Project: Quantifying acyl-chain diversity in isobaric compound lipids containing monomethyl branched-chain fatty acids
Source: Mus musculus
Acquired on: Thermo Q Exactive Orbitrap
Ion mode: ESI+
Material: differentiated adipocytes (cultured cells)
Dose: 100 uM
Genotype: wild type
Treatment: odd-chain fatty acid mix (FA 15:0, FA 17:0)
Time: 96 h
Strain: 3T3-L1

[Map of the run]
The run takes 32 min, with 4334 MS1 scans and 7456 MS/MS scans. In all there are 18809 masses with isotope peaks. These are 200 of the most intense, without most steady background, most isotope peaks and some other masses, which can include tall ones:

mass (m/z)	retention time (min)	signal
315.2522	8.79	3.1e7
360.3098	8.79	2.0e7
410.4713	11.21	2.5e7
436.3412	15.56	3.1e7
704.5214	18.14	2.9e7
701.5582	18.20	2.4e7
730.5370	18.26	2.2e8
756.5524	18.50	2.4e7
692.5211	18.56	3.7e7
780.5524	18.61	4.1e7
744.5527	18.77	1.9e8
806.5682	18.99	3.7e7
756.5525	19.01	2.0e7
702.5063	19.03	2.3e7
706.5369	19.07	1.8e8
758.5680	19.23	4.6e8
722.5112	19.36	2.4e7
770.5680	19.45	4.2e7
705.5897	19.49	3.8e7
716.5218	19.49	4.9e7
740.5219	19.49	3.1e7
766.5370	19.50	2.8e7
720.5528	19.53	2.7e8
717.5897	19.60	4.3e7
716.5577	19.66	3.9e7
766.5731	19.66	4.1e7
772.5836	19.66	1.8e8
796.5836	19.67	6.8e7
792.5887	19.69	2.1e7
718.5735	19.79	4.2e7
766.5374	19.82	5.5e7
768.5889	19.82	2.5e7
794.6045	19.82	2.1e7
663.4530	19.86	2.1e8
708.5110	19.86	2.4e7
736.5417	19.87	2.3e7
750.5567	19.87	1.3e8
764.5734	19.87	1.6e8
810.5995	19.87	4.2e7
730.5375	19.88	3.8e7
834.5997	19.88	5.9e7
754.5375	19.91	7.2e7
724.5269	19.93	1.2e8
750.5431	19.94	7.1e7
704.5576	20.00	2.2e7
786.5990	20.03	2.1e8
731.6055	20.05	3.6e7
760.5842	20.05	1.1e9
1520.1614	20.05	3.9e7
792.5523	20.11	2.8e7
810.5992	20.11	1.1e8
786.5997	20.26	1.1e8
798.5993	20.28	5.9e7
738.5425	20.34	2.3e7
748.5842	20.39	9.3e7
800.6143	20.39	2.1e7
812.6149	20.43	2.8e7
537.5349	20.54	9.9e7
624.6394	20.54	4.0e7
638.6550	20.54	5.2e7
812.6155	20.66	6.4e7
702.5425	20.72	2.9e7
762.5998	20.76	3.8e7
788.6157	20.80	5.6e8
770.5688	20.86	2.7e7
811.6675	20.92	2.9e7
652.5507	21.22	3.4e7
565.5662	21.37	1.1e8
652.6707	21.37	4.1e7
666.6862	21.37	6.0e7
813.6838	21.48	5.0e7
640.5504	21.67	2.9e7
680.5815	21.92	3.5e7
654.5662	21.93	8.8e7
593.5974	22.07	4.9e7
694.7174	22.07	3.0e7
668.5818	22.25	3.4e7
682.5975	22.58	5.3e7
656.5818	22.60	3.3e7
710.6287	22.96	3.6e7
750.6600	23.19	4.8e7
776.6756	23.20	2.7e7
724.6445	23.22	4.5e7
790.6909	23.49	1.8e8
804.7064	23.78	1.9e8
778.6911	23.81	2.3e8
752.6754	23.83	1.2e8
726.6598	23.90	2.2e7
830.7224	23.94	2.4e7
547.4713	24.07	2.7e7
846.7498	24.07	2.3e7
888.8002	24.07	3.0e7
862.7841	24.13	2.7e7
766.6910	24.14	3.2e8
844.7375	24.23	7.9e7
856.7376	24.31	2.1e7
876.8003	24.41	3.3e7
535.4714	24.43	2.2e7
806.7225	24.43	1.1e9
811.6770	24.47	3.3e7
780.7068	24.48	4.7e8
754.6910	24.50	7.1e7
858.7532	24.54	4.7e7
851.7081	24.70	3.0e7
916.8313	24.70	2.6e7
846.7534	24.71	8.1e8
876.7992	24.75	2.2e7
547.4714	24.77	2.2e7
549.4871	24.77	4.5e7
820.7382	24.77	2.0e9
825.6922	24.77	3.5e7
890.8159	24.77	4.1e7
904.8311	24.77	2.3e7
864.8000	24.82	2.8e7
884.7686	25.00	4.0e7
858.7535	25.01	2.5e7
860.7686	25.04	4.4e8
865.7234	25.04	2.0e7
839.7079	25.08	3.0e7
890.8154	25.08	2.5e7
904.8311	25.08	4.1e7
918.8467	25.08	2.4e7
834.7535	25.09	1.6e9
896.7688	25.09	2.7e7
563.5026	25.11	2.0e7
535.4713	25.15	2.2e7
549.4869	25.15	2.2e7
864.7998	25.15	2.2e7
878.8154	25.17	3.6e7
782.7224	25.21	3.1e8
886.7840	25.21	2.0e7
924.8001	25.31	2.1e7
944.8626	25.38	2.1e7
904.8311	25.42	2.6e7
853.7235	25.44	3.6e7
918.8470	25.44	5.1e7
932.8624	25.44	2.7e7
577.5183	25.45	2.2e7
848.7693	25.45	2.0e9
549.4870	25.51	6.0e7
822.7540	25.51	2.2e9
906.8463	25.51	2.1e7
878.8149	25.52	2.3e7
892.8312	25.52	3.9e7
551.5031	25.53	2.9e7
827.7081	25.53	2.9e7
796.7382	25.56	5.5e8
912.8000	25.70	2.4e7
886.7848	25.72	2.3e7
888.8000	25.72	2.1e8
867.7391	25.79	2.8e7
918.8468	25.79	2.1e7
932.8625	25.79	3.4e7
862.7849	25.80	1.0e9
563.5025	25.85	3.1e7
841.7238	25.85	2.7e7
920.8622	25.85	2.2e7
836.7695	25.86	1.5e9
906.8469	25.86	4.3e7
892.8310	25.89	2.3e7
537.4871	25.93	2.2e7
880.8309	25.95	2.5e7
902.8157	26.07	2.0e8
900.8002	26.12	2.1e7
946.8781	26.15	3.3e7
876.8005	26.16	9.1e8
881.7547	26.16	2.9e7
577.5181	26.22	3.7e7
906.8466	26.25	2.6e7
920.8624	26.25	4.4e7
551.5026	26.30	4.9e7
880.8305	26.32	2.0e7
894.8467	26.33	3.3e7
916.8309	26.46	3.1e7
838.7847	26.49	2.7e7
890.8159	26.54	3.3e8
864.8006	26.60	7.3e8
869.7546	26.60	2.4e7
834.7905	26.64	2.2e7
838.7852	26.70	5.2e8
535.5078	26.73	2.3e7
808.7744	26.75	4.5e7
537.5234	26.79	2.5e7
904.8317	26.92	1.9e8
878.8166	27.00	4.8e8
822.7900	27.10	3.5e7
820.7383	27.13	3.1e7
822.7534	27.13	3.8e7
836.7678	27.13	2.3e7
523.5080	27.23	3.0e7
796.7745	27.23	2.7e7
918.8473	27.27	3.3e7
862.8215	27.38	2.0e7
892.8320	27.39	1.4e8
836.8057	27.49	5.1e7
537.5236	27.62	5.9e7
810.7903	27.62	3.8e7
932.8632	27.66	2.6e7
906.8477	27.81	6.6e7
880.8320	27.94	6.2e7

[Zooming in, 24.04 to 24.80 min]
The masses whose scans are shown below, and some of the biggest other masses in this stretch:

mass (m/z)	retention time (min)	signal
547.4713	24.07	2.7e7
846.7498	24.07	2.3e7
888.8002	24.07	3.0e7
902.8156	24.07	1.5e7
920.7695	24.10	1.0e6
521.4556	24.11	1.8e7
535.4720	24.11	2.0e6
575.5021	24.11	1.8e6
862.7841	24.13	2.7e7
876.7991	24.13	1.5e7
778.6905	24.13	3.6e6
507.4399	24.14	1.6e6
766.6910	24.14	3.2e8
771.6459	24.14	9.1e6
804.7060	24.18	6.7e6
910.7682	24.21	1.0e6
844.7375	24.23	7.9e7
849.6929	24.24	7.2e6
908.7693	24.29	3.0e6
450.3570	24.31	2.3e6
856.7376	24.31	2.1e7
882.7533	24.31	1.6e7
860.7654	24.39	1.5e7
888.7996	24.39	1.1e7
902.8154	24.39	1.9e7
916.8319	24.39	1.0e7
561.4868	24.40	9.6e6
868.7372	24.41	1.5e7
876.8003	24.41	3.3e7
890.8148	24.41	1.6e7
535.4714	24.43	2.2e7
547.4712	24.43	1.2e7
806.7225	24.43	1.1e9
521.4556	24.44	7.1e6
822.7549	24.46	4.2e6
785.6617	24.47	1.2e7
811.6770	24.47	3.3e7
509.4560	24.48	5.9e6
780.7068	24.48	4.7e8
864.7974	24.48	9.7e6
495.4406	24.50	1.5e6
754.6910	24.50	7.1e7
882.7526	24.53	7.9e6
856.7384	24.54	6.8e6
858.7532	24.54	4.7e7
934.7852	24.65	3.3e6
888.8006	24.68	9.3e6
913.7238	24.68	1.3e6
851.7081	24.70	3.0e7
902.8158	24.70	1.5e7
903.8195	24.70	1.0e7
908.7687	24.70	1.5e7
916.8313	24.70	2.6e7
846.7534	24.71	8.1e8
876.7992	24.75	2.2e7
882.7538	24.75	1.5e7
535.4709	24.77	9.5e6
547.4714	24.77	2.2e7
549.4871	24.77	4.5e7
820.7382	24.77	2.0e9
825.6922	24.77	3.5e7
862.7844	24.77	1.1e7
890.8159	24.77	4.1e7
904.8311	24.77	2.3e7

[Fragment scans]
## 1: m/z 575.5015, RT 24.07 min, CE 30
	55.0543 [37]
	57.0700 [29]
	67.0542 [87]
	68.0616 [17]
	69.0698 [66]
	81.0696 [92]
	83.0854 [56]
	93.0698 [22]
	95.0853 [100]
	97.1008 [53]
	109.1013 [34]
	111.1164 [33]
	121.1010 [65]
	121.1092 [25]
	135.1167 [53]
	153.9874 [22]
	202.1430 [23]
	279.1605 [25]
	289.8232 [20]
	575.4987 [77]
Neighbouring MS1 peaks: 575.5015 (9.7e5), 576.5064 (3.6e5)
The ion is C37H67O4+.
Peak formulas, by exact mass: 575.4987 C37H67O4+ (precursor); 135.1167 C10H15+; 121.1010 C9H13+; 111.1164 C8H15+; 109.1013 C8H13+; 97.1008 C7H13+; 95.0853 C7H11+; 93.0698 C7H9+; 83.0854 C6H11+; 81.0696 C6H9+; 69.0698 C5H9+; 67.0542 C5H7+; 57.0700 C4H9+; 55.0543 C4H7+

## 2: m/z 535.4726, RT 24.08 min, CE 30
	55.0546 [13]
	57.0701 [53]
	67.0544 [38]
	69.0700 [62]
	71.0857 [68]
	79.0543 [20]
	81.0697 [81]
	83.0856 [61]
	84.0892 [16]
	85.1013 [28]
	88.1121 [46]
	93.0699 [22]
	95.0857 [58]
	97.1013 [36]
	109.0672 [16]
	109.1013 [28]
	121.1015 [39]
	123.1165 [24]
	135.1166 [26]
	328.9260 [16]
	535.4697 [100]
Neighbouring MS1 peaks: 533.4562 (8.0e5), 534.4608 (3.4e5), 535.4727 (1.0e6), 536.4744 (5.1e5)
The ion is C34H63O4+. Class: Glycerolipids.
Peak formulas, by exact mass: 535.4697 C34H63O4+ (precursor); 135.1166 C10H15+; 123.1165 C9H15+; 121.1015 C9H13+; 109.1013 C8H13+; 97.1013 C7H13+; 95.0857 C7H11+; 93.0699 C7H9+; 85.1013 C6H13+; 83.0856 C6H11+; 81.0697 C6H9+; 79.0543 C6H7+; 71.0857 C5H11+; 69.0700 C5H9+; 67.0544 C5H7+; 57.0701 C4H9+; 55.0546 C4H7+

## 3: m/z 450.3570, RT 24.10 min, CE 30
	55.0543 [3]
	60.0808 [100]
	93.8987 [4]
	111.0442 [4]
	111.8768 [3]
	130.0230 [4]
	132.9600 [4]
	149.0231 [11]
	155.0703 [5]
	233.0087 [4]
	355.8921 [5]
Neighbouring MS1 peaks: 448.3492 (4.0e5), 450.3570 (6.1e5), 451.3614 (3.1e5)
Best ion formula, uncertain: C27H48NO4+.
Peak formulas, by exact mass: 155.0703 C8H11O3+; 149.0231 C8H5O3+; 111.0442 C6H7O2+; 60.0808 C3H10N+

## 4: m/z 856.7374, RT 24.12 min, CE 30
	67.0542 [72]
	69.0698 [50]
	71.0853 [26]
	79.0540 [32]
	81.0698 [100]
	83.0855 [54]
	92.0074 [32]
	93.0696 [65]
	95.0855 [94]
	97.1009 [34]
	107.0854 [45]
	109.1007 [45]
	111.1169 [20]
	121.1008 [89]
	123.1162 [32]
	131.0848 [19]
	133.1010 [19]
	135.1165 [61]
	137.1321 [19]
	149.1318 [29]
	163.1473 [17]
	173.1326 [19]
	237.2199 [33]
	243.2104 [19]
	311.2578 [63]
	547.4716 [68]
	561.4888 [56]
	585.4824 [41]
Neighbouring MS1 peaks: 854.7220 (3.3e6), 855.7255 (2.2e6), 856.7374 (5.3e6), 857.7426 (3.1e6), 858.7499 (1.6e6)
Best ion formula, uncertain: C54H98NO6+.
Peak formulas, by exact mass: 547.4716 C35H63O4+; 311.2578 C19H35O3+; 243.2104 C18H27+; 237.2199 C16H29O+; 173.1326 C13H17+; 163.1473 C12H19+; 149.1318 C11H17+; 137.1321 C10H17+; 135.1165 C10H15+; 133.1010 C10H13+; 131.0848 C10H11+; 123.1162 C9H15+; 121.1008 C9H13+; 111.1169 C8H15+; 109.1007 C8H13+; 107.0854 C8H11+; 97.1009 C7H13+; 95.0855 C7H11+; 93.0696 C7H9+; 83.0855 C6H11+; 81.0698 C6H9+; 79.0540 C6H7+; 71.0853 C5H11+; 69.0698 C5H9+; 67.0542 C5H7+

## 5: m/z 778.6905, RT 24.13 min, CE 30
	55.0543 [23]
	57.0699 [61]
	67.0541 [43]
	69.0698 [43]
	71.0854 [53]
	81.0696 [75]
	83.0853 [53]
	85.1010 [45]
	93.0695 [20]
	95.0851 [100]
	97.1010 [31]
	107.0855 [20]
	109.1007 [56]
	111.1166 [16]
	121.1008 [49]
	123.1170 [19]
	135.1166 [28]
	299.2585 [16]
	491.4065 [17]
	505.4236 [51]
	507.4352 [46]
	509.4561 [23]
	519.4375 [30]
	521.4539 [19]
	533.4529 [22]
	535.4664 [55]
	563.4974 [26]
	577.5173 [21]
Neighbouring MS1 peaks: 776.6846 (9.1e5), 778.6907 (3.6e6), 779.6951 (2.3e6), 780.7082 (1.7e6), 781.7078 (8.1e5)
[M+NH4]+ of TG 45:2, C48H88O6 (rule-based lipid annotation).
Peak formulas, by exact mass: 577.5173 C37H69O4+; 521.4539 C33H61O4+; 509.4561 C32H61O4+; 505.4236 C32H57O4+; 135.1166 C10H15+; 123.1170 C9H15+; 121.1008 C9H13+; 111.1166 C8H15+; 109.1007 C8H13+; 107.0855 C8H11+; 97.1010 C7H13+; 95.0851 C7H11+; 93.0695 C7H9+; 85.1010 C6H13+; 83.0853 C6H11+; 81.0696 C6H9+; 71.0854 C5H11+; 69.0698 C5H9+; 67.0541 C5H7+; 57.0699 C4H9+; 55.0543 C4H7+

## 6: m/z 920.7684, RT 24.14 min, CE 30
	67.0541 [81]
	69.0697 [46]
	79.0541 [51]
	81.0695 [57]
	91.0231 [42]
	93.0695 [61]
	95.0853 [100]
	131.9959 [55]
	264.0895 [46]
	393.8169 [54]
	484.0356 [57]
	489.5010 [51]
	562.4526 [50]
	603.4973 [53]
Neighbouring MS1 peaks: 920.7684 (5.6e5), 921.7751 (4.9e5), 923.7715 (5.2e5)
Best ion formula, uncertain: C59H102NO6+.
Peak formulas, by exact mass: 603.4973 C38H67O5+; 489.5010 C34H65O+; 95.0853 C7H11+; 93.0695 C7H9+; 81.0695 C6H9+; 79.0541 C6H7+; 69.0697 C5H9+; 67.0541 C5H7+

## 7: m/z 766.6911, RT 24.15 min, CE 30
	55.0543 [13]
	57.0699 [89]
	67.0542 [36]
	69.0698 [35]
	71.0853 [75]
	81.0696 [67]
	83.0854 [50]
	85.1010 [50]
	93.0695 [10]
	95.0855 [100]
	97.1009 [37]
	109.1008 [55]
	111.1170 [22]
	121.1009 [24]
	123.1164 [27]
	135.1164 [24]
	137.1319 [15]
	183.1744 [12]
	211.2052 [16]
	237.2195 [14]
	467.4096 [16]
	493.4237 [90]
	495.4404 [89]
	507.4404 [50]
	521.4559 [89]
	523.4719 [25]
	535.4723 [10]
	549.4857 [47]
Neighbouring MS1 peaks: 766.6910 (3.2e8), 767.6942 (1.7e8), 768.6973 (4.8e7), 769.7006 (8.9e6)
Lipid: TG 44:1 (C47H88O6, [M+NH4]+).
Peak formulas, by exact mass: 549.4857 C35H65O4+; 535.4723 C34H63O4+; 523.4719 C33H63O4+; 521.4559 C33H61O4+; 507.4404 C32H59O4+; 495.4404 C31H59O4+; 493.4237 C31H57O4+; 467.4096 C29H55O4+; 211.2052 C14H27O+; 183.1744 C12H23O+; 137.1319 C10H17+; 135.1164 C10H15+; 123.1164 C9H15+; 121.1009 C9H13+; 111.1170 C8H15+; 109.1008 C8H13+; 97.1009 C7H13+; 95.0855 C7H11+; 93.0695 C7H9+; 85.1010 C6H13+; 83.0854 C6H11+; 81.0696 C6H9+; 71.0853 C5H11+; 69.0698 C5H9+; 67.0542 C5H7+; 57.0699 C4H9+; 55.0543 C4H7+

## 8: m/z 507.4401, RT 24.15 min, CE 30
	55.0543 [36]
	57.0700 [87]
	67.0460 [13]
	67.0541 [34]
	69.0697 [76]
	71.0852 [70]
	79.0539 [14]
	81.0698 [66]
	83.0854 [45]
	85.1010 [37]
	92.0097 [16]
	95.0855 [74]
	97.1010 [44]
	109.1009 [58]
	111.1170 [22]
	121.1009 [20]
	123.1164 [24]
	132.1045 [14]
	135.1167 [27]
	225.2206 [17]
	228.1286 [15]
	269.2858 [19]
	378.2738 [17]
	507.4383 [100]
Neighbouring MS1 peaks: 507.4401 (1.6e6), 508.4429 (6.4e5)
Appears at about the same time as scan 7, which has this ion among its fragments, so it may be a piece formed before the scan. Going by this scan only: The ion is C32H59O4+. May be an in-source fragment.
Peak formulas, by exact mass: 507.4383 C32H59O4+ (precursor); 225.2206 C15H29O+; 135.1167 C10H15+; 123.1164 C9H15+; 121.1009 C9H13+; 111.1170 C8H15+; 109.1009 C8H13+; 97.1010 C7H13+; 95.0855 C7H11+; 85.1010 C6H13+; 83.0854 C6H11+; 81.0698 C6H9+; 79.0539 C6H7+; 71.0852 C5H11+; 69.0697 C5H9+; 67.0541 C5H7+; 57.0700 C4H9+; 55.0543 C4H7+

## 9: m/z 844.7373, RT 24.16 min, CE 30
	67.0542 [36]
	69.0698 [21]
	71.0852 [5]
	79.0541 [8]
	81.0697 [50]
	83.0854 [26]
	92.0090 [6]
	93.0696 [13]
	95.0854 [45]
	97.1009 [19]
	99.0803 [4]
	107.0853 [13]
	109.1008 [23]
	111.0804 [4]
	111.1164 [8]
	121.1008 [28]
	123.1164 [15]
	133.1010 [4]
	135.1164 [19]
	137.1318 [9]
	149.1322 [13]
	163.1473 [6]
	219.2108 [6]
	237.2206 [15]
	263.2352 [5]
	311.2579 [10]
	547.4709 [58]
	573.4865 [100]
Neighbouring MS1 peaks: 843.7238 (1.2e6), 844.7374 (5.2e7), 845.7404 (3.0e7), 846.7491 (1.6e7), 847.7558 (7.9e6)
triacylglycerol; TG 50:4; C53H94O6; [M+NH4]+.
Peak formulas, by exact mass: 573.4865 C37H65O4+; 547.4709 C35H63O4+; 311.2579 C19H35O3+; 237.2206 C16H29O+; 219.2108 C16H27+; 163.1473 C12H19+; 149.1322 C11H17+; 137.1318 C10H17+; 135.1164 C10H15+; 123.1164 C9H15+; 121.1008 C9H13+; 111.1164 C8H15+; 109.1008 C8H13+; 107.0853 C8H11+; 99.0803 C6H11O+; 97.1009 C7H13+; 95.0854 C7H11+; 93.0696 C7H9+; 83.0854 C6H11+; 81.0697 C6H9+; 79.0541 C6H7+; 71.0852 C5H11+; 69.0698 C5H9+; 67.0542 C5H7+

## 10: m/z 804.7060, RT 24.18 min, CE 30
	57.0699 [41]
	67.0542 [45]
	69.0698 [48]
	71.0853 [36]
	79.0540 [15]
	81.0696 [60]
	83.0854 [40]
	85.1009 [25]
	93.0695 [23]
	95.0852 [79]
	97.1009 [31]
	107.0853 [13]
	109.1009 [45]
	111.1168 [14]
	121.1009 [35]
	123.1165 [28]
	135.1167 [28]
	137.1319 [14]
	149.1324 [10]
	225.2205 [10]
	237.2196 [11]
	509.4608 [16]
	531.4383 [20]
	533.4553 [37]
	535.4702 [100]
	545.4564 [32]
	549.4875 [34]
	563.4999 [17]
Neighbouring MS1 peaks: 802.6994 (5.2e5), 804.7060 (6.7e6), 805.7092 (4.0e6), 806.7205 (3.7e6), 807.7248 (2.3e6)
[M+NH4]+ of TG 47:3, C50H90O6 (rule-based lipid annotation).
Peak formulas, by exact mass: 549.4875 C35H65O4+; 545.4564 C35H61O4+; 535.4702 C34H63O4+; 533.4553 C34H61O4+; 531.4383 C34H59O4+; 225.2205 C15H29O+; 149.1324 C11H17+; 137.1319 C10H17+; 135.1167 C10H15+; 123.1165 C9H15+; 121.1009 C9H13+; 111.1168 C8H15+; 109.1009 C8H13+; 107.0853 C8H11+; 97.1009 C7H13+; 95.0852 C7H11+; 93.0695 C7H9+; 85.1009 C6H13+; 83.0854 C6H11+; 81.0696 C6H9+; 79.0540 C6H7+; 71.0853 C5H11+; 69.0698 C5H9+; 67.0542 C5H7+; 57.0699 C4H9+

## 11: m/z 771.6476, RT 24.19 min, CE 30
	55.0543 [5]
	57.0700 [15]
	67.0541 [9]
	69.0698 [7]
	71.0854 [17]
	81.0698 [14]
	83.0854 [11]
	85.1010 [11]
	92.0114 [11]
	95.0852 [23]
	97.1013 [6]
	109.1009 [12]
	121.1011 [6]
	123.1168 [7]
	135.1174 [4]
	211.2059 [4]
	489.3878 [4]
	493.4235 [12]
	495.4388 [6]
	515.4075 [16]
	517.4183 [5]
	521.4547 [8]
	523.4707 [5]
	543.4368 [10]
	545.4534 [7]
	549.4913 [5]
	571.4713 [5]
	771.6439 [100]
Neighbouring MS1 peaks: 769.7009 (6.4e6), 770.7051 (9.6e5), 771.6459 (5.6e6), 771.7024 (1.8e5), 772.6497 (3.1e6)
Elutes with scan 7, and the two masses fit one molecule, C47H88O6, as [M+NH4]+ there and [M+Na]+ here. That would make the ion C47H88NaO6+.
Peak formulas, by exact mass: 771.6439 C47H88NaO6+ (precursor); 543.4368 C33H60NaO4+; 523.4707 C33H63O4+; 521.4547 C33H61O4+; 515.4075 C31H56NaO4+; 493.4235 C31H57O4+; 211.2059 C14H27O+; 135.1174 C10H15+; 123.1168 C9H15+; 121.1011 C9H13+; 109.1009 C8H13+; 97.1013 C7H13+; 95.0852 C7H11+; 85.1010 C6H13+; 83.0854 C6H11+; 81.0698 C6H9+; 71.0854 C5H11+; 69.0698 C5H9+; 67.0541 C5H7+; 57.0700 C4H9+; 55.0543 C4H7+

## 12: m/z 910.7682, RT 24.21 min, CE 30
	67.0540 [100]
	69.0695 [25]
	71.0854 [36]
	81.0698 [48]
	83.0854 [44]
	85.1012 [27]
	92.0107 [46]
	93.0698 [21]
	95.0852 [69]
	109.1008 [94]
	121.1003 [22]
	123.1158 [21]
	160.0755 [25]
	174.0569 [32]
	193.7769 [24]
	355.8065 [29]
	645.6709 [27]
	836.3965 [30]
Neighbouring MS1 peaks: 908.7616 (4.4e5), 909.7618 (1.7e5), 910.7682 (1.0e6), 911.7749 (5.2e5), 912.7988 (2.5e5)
Small ions: 121.1003 C9H13+, 109.1008 C8H13+, 95.0852 C7H11+, 93.0698 C7H9+, 85.1012 C6H13+, 83.0854 C6H11+, 81.0698 C6H9+, 71.0854 C5H11+, 69.0695 C5H9+, 67.0540 C5H7+.

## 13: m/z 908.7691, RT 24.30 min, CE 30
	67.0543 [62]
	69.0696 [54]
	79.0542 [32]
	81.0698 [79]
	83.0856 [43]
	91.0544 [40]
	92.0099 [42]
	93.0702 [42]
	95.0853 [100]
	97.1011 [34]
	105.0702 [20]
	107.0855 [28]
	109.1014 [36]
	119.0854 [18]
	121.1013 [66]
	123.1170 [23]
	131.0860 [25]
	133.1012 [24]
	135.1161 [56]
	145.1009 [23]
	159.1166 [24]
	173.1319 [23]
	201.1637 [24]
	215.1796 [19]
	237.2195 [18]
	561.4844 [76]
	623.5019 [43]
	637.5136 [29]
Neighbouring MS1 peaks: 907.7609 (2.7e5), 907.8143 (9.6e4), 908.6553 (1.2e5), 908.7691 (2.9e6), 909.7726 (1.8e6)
The ion is C58H102NO6+. Class: Glycerolipids.
Peak formulas, by exact mass: 623.5019 C41H67O4+; 561.4844 C36H65O4+; 215.1796 C16H23+; 201.1637 C15H21+; 173.1319 C13H17+; 159.1166 C12H15+; 145.1009 C11H13+; 135.1161 C10H15+; 133.1012 C10H13+; 131.0860 C10H11+; 123.1170 C9H15+; 121.1013 C9H13+; 119.0854 C9H11+; 109.1014 C8H13+; 107.0855 C8H11+; 105.0702 C8H9+; 97.1011 C7H13+; 95.0853 C7H11+; 93.0702 C7H9+; 91.0544 C7H7+; 83.0856 C6H11+; 81.0698 C6H9+; 79.0542 C6H7+; 69.0696 C5H9+; 67.0543 C5H7+

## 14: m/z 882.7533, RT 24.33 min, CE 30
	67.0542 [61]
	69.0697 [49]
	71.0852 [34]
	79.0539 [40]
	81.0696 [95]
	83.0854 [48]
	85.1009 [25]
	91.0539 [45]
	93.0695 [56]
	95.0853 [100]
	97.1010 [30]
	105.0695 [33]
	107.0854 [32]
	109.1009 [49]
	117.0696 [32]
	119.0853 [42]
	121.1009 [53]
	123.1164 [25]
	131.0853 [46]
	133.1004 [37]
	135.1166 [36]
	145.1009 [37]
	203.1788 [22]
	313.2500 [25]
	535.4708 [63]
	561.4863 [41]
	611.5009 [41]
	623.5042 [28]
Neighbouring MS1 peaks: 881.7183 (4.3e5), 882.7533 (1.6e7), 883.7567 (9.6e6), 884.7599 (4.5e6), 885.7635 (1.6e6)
[M+NH4]+ of TG 53:6, C56H96O6 (rule-based lipid annotation).
Peak formulas, by exact mass: 611.5009 C40H67O4+; 561.4863 C36H65O4+; 535.4708 C34H63O4+; 203.1788 C15H23+; 145.1009 C11H13+; 135.1166 C10H15+; 133.1004 C10H13+; 131.0853 C10H11+; 123.1164 C9H15+; 121.1009 C9H13+; 119.0853 C9H11+; 117.0696 C9H9+; 109.1009 C8H13+; 107.0854 C8H11+; 105.0695 C8H9+; 97.1010 C7H13+; 95.0853 C7H11+; 93.0695 C7H9+; 91.0539 C7H7+; 85.1009 C6H13+; 83.0854 C6H11+; 81.0696 C6H9+; 79.0539 C6H7+; 71.0852 C5H11+; 69.0697 C5H9+; 67.0542 C5H7+

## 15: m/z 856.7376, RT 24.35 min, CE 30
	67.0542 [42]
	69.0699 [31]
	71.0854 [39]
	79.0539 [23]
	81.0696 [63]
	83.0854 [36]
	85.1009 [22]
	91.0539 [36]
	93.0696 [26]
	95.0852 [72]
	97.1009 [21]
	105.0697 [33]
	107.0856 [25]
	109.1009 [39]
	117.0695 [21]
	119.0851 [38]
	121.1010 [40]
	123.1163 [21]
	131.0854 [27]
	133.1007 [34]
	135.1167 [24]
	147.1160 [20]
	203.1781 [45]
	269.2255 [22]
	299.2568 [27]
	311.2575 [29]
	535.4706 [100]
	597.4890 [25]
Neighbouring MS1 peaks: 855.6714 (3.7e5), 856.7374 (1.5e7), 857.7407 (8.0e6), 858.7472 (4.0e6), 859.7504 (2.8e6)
triacylglycerol; TG 51:5; C54H94O6; [M+NH4]+. Sum composition; the individual chains are not resolved.
Peak formulas, by exact mass: 535.4706 C34H63O4+; 311.2575 C19H35O3+; 299.2568 C18H35O3+; 269.2255 C20H29+; 203.1781 C15H23+; 147.1160 C11H15+; 135.1167 C10H15+; 133.1007 C10H13+; 131.0854 C10H11+; 123.1163 C9H15+; 121.1010 C9H13+; 119.0851 C9H11+; 117.0695 C9H9+; 109.1009 C8H13+; 107.0856 C8H11+; 105.0697 C8H9+; 97.1009 C7H13+; 95.0852 C7H11+; 93.0696 C7H9+; 91.0539 C7H7+; 85.1009 C6H13+; 83.0854 C6H11+; 81.0696 C6H9+; 79.0539 C6H7+; 71.0854 C5H11+; 69.0699 C5H9+; 67.0542 C5H7+

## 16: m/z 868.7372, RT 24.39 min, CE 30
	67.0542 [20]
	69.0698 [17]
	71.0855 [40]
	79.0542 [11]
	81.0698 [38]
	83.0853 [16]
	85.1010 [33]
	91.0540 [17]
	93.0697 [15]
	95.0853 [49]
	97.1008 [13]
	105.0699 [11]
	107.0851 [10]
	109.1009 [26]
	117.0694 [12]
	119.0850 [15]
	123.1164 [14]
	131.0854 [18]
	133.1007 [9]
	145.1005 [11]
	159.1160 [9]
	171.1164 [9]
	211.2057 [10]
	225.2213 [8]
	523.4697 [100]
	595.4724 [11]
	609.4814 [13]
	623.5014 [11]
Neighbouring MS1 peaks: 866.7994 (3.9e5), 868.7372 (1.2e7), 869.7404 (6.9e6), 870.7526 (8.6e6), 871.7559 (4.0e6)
Level 3: TG 52:6 | C55H94O6 | [M+NH4]+.
Peak formulas, by exact mass: 623.5014 C41H67O4+; 595.4724 C39H63O4+; 523.4697 C33H63O4+; 225.2213 C15H29O+; 211.2057 C14H27O+; 171.1164 C13H15+; 159.1160 C12H15+; 145.1005 C11H13+; 133.1007 C10H13+; 131.0854 C10H11+; 123.1164 C9H15+; 119.0850 C9H11+; 117.0694 C9H9+; 109.1009 C8H13+; 107.0851 C8H11+; 105.0699 C8H9+; 97.1008 C7H13+; 95.0853 C7H11+; 93.0697 C7H9+; 91.0540 C7H7+; 85.1010 C6H13+; 83.0853 C6H11+; 81.0698 C6H9+; 79.0542 C6H7+; 71.0855 C5H11+; 69.0698 C5H9+; 67.0542 C5H7+

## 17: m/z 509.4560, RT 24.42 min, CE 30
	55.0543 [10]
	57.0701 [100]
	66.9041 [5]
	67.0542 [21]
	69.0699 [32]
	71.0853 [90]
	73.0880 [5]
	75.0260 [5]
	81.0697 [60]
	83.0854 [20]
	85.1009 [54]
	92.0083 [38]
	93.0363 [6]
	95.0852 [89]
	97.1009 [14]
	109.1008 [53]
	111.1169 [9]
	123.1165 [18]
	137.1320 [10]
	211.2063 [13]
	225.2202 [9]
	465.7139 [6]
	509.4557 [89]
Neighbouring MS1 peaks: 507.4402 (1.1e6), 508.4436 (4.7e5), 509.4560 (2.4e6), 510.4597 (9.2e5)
The ion is C32H61O4+. Class: Glycerolipids.
Peak formulas, by exact mass: 509.4557 C32H61O4+ (precursor); 225.2202 C15H29O+; 137.1320 C10H17+; 123.1165 C9H15+; 111.1169 C8H15+; 109.1008 C8H13+; 97.1009 C7H13+; 95.0852 C7H11+; 85.1009 C6H13+; 83.0854 C6H11+; 81.0697 C6H9+; 71.0853 C5H11+; 69.0699 C5H9+; 67.0542 C5H7+; 57.0701 C4H9+; 55.0543 C4H7+

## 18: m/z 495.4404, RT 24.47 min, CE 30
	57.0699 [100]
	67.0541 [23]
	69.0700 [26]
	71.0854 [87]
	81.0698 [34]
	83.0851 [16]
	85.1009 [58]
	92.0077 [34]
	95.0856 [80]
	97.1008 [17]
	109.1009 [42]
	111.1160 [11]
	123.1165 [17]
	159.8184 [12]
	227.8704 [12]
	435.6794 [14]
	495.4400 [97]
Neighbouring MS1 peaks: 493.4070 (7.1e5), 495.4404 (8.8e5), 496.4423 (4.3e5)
The ion is C31H59O4+. Class: Glycerolipids.
Peak formulas, by exact mass: 495.4400 C31H59O4+ (precursor); 123.1165 C9H15+; 111.1160 C8H15+; 109.1009 C8H13+; 97.1008 C7H13+; 95.0856 C7H11+; 85.1009 C6H13+; 83.0851 C6H11+; 81.0698 C6H9+; 71.0854 C5H11+; 69.0700 C5H9+; 67.0541 C5H7+; 57.0699 C4H9+

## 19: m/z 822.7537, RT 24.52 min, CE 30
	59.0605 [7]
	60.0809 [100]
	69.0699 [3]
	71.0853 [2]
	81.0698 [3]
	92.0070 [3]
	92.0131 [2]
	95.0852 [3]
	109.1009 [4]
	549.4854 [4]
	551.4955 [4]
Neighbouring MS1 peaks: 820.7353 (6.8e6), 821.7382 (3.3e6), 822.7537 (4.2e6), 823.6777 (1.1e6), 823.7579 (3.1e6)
The ion is C51H100NO6+.

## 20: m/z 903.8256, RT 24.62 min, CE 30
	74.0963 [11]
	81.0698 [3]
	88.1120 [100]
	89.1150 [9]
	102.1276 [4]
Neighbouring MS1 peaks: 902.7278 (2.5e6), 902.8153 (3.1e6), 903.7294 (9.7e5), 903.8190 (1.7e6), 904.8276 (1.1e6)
Small ions: 88.1120 C5H14N+, 74.0963 C4H12N+.

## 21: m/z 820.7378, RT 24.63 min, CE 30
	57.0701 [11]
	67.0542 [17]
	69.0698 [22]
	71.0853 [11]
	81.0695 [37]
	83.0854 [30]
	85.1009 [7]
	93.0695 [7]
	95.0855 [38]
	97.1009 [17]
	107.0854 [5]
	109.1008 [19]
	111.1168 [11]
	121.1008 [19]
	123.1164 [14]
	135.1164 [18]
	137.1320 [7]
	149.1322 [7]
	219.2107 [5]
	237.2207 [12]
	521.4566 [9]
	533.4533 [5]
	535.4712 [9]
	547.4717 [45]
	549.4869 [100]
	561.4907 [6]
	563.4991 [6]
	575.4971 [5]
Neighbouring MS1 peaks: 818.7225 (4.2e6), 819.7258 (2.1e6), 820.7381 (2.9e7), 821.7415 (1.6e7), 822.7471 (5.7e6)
[M+NH4]+ of TG 48:2, C51H94O6 (rule-based lipid annotation). Only the total of carbons and double bonds is known.
Peak formulas, by exact mass: 549.4869 C35H65O4+; 547.4717 C35H63O4+; 535.4712 C34H63O4+; 533.4533 C34H61O4+; 521.4566 C33H61O4+; 237.2207 C16H29O+; 219.2107 C16H27+; 149.1322 C11H17+; 137.1320 C10H17+; 135.1164 C10H15+; 123.1164 C9H15+; 121.1008 C9H13+; 111.1168 C8H15+; 109.1008 C8H13+; 107.0854 C8H11+; 97.1009 C7H13+; 95.0855 C7H11+; 93.0695 C7H9+; 85.1009 C6H13+; 83.0854 C6H11+; 81.0695 C6H9+; 71.0853 C5H11+; 69.0698 C5H9+; 67.0542 C5H7+; 57.0701 C4H9+

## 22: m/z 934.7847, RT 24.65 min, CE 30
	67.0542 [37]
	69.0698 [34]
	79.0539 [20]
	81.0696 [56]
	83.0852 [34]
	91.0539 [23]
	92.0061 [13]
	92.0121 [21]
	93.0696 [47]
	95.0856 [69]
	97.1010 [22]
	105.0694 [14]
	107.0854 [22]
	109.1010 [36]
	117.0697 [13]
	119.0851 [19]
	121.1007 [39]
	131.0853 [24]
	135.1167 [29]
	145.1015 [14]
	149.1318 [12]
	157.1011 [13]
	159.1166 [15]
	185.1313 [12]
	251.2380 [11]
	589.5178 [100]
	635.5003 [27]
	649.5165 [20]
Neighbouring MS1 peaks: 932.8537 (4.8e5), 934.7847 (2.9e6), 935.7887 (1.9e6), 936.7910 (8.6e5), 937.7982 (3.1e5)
The ion is C60H104NO6+. Class: Glycerolipids.
Peak formulas, by exact mass: 649.5165 C43H69O4+; 635.5003 C42H67O4+; 589.5178 C38H69O4+; 185.1313 C14H17+; 159.1166 C12H15+; 157.1011 C12H13+; 149.1318 C11H17+; 145.1015 C11H13+; 135.1167 C10H15+; 131.0853 C10H11+; 121.1007 C9H13+; 119.0851 C9H11+; 117.0697 C9H9+; 109.1010 C8H13+; 107.0854 C8H11+; 105.0694 C8H9+; 97.1010 C7H13+; 95.0856 C7H11+; 93.0696 C7H9+; 91.0539 C7H7+; 83.0852 C6H11+; 81.0696 C6H9+; 79.0539 C6H7+; 69.0698 C5H9+; 67.0542 C5H7+

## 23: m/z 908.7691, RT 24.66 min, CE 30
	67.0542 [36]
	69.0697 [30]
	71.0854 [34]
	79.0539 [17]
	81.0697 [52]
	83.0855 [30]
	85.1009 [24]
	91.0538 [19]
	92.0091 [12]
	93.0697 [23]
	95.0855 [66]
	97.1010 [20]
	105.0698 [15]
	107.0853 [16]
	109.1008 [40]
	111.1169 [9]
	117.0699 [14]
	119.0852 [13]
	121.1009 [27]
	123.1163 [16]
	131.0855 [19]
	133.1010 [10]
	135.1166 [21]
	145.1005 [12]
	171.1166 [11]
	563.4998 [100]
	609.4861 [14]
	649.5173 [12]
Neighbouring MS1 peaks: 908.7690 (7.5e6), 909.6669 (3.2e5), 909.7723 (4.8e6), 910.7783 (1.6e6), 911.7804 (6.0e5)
Lipid: TG 55:7 (C58H98O6, [M+NH4]+).
Peak formulas, by exact mass: 649.5173 C43H69O4+; 609.4861 C40H65O4+; 171.1166 C13H15+; 145.1005 C11H13+; 135.1166 C10H15+; 133.1010 C10H13+; 131.0855 C10H11+; 123.1163 C9H15+; 121.1009 C9H13+; 119.0852 C9H11+; 117.0699 C9H9+; 111.1169 C8H15+; 109.1008 C8H13+; 107.0853 C8H11+; 105.0698 C8H9+; 97.1010 C7H13+; 95.0855 C7H11+; 93.0697 C7H9+; 91.0538 C7H7+; 85.1009 C6H13+; 83.0855 C6H11+; 81.0697 C6H9+; 79.0539 C6H7+; 71.0854 C5H11+; 69.0697 C5H9+; 67.0542 C5H7+

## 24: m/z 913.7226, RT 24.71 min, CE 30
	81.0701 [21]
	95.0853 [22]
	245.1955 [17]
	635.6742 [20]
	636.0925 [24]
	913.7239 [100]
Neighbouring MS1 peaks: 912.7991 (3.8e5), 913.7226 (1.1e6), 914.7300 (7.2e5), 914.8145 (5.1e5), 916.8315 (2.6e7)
Comes out with scan 23, and the two masses fit one molecule, C58H98O6, as [M+NH4]+ there and [M+Na]+ here. So this ion is probably C58H98NaO6+.

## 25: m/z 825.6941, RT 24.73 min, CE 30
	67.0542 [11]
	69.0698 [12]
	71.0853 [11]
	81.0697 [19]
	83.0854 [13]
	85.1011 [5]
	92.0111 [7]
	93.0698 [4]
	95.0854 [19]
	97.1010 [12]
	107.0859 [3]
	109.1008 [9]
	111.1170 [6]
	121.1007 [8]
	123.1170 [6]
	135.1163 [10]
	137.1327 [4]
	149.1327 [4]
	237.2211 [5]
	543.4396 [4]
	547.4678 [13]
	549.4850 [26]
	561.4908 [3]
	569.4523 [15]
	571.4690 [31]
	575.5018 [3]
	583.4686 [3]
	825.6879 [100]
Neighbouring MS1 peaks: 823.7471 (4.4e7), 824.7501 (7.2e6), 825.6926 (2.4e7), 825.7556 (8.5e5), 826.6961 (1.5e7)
Elutes with scan 21, and the two masses fit one molecule, C51H94O6, as [M+NH4]+ there and [M+Na]+ here. The ion is then C51H94NaO6+.
Peak formulas, by exact mass: 825.6879 C51H94NaO6+ (precursor); 583.4686 C36H64NaO4+; 575.5018 C37H67O4+; 569.4523 C35H62NaO4+; 547.4678 C33H64NaO4+; 543.4396 C35H59O4+; 237.2211 C16H29O+; 149.1327 C11H17+; 137.1327 C10H17+; 135.1163 C10H15+; 123.1170 C9H15+; 121.1007 C9H13+; 111.1170 C8H15+; 109.1008 C8H13+; 107.0859 C8H11+; 97.1010 C7H13+; 95.0854 C7H11+; 93.0698 C7H9+; 85.1011 C6H13+; 83.0854 C6H11+; 81.0697 C6H9+; 71.0853 C5H11+; 69.0698 C5H9+; 67.0542 C5H7+

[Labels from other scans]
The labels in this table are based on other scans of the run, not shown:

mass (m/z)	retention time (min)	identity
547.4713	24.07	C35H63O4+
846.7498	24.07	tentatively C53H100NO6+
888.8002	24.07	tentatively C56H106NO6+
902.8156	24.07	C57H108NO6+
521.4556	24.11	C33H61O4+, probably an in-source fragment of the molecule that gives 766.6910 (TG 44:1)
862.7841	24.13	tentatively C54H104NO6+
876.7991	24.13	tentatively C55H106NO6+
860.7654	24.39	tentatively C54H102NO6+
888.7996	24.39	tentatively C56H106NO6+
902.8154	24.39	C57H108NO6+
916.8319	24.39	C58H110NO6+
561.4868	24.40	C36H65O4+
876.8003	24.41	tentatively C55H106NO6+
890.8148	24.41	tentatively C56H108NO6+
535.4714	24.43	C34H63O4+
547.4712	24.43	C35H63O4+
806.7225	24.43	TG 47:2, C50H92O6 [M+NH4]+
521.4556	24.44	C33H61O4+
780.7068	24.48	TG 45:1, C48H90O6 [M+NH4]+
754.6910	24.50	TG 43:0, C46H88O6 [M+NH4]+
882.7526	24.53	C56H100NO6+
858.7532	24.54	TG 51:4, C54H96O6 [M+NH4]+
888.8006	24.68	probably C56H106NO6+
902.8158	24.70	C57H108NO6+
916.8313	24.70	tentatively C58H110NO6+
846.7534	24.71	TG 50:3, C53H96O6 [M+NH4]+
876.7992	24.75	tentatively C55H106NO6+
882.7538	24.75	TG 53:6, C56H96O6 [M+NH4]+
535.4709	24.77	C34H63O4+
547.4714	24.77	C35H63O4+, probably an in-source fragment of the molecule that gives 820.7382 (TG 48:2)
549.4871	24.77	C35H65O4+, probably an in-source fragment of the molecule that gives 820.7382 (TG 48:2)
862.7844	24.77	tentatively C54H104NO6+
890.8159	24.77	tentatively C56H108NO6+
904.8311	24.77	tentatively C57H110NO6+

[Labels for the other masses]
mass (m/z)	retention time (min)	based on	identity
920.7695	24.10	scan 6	tentatively C59H102NO6+
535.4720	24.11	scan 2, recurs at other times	C34H63O4+ (perhaps background, or a peak's tail)
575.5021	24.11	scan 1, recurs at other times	C37H67O4+ (perhaps background, or a peak's tail)
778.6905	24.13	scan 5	TG 45:2, C48H88O6 [M+NH4]+
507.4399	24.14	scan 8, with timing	C32H59O4+, probably an in-source fragment of the molecule that gives 766.6910 (TG 44:1)
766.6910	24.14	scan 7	TG 44:1, C47H88O6 [M+NH4]+
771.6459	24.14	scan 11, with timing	probably [M+Na]+ of the molecule that gives 766.6910 (TG 44:1)
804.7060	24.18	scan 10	TG 47:3, C50H90O6 [M+NH4]+
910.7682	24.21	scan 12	unknown
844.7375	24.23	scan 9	TG 50:4, C53H94O6 [M+NH4]+
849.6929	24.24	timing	probably [M+Na]+ of the molecule that gives 844.7375 (TG 50:4)
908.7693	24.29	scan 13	C58H102NO6+
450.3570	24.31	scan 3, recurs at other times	tentatively C27H48NO4+ (perhaps background, or a peak's tail)
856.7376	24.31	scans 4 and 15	TG 51:5, C54H94O6 [M+NH4]+
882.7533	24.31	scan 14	TG 53:6, C56H96O6 [M+NH4]+
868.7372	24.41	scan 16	TG 52:6, C55H94O6 [M+NH4]+
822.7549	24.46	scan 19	C51H100NO6+
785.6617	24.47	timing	probably [M+Na]+ of the molecule that gives 780.7068 (TG 45:1)
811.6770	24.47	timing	probably [M+Na]+ of the molecule that gives 806.7225 (TG 47:2)
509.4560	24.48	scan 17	C32H61O4+
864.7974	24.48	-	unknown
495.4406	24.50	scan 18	C31H59O4+
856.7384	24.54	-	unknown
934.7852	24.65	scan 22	C60H104NO6+
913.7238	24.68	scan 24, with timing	probably [M+Na]+ of the molecule that gives 908.7687 (TG 55:7)
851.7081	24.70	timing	probably [M+Na]+ of the molecule that gives 846.7534 (TG 50:3)
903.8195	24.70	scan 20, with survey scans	probably an isotope peak of 902.8158
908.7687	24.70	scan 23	TG 55:7, C58H98O6 [M+NH4]+
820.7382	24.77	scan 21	TG 48:2, C51H94O6 [M+NH4]+
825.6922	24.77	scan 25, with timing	probably [M+Na]+ of the molecule that gives 820.7382 (TG 48:2)

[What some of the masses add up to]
- At 24.14 min, 4 masses probably come from one molecule, TG 44:1 (C47H88O6): 766.6910 [M+NH4]+, 771.6459 [M+Na]+, 507.4399 fragment and 521.4556 fragment.
- At 24.23 min, 2 masses probably come from one molecule, TG 50:4 (C53H94O6): 844.7375 [M+NH4]+ and 849.6929 [M+Na]+.
- At 24.43 min, 2 masses probably come from one molecule, TG 47:2 (C50H92O6): 806.7225 [M+NH4]+ and 811.6770 [M+Na]+.
- At 24.48 min, 2 masses probably come from one molecule, TG 45:1 (C48H90O6): 780.7068 [M+NH4]+ and 785.6617 [M+Na]+.
- At 24.70 min, 2 masses probably come from one molecule, TG 55:7 (C58H98O6): 908.7687 [M+NH4]+ and 913.7238 [M+Na]+.
- At 24.71 min, 2 masses probably come from one molecule, TG 50:3 (C53H96O6): 846.7534 [M+NH4]+ and 851.7081 [M+Na]+.
- At 24.77 min, 4 masses probably come from one molecule, TG 48:2 (C51H94O6): 820.7382 [M+NH4]+, 825.6922 [M+Na]+, 547.4714 fragment and 549.4871 fragment.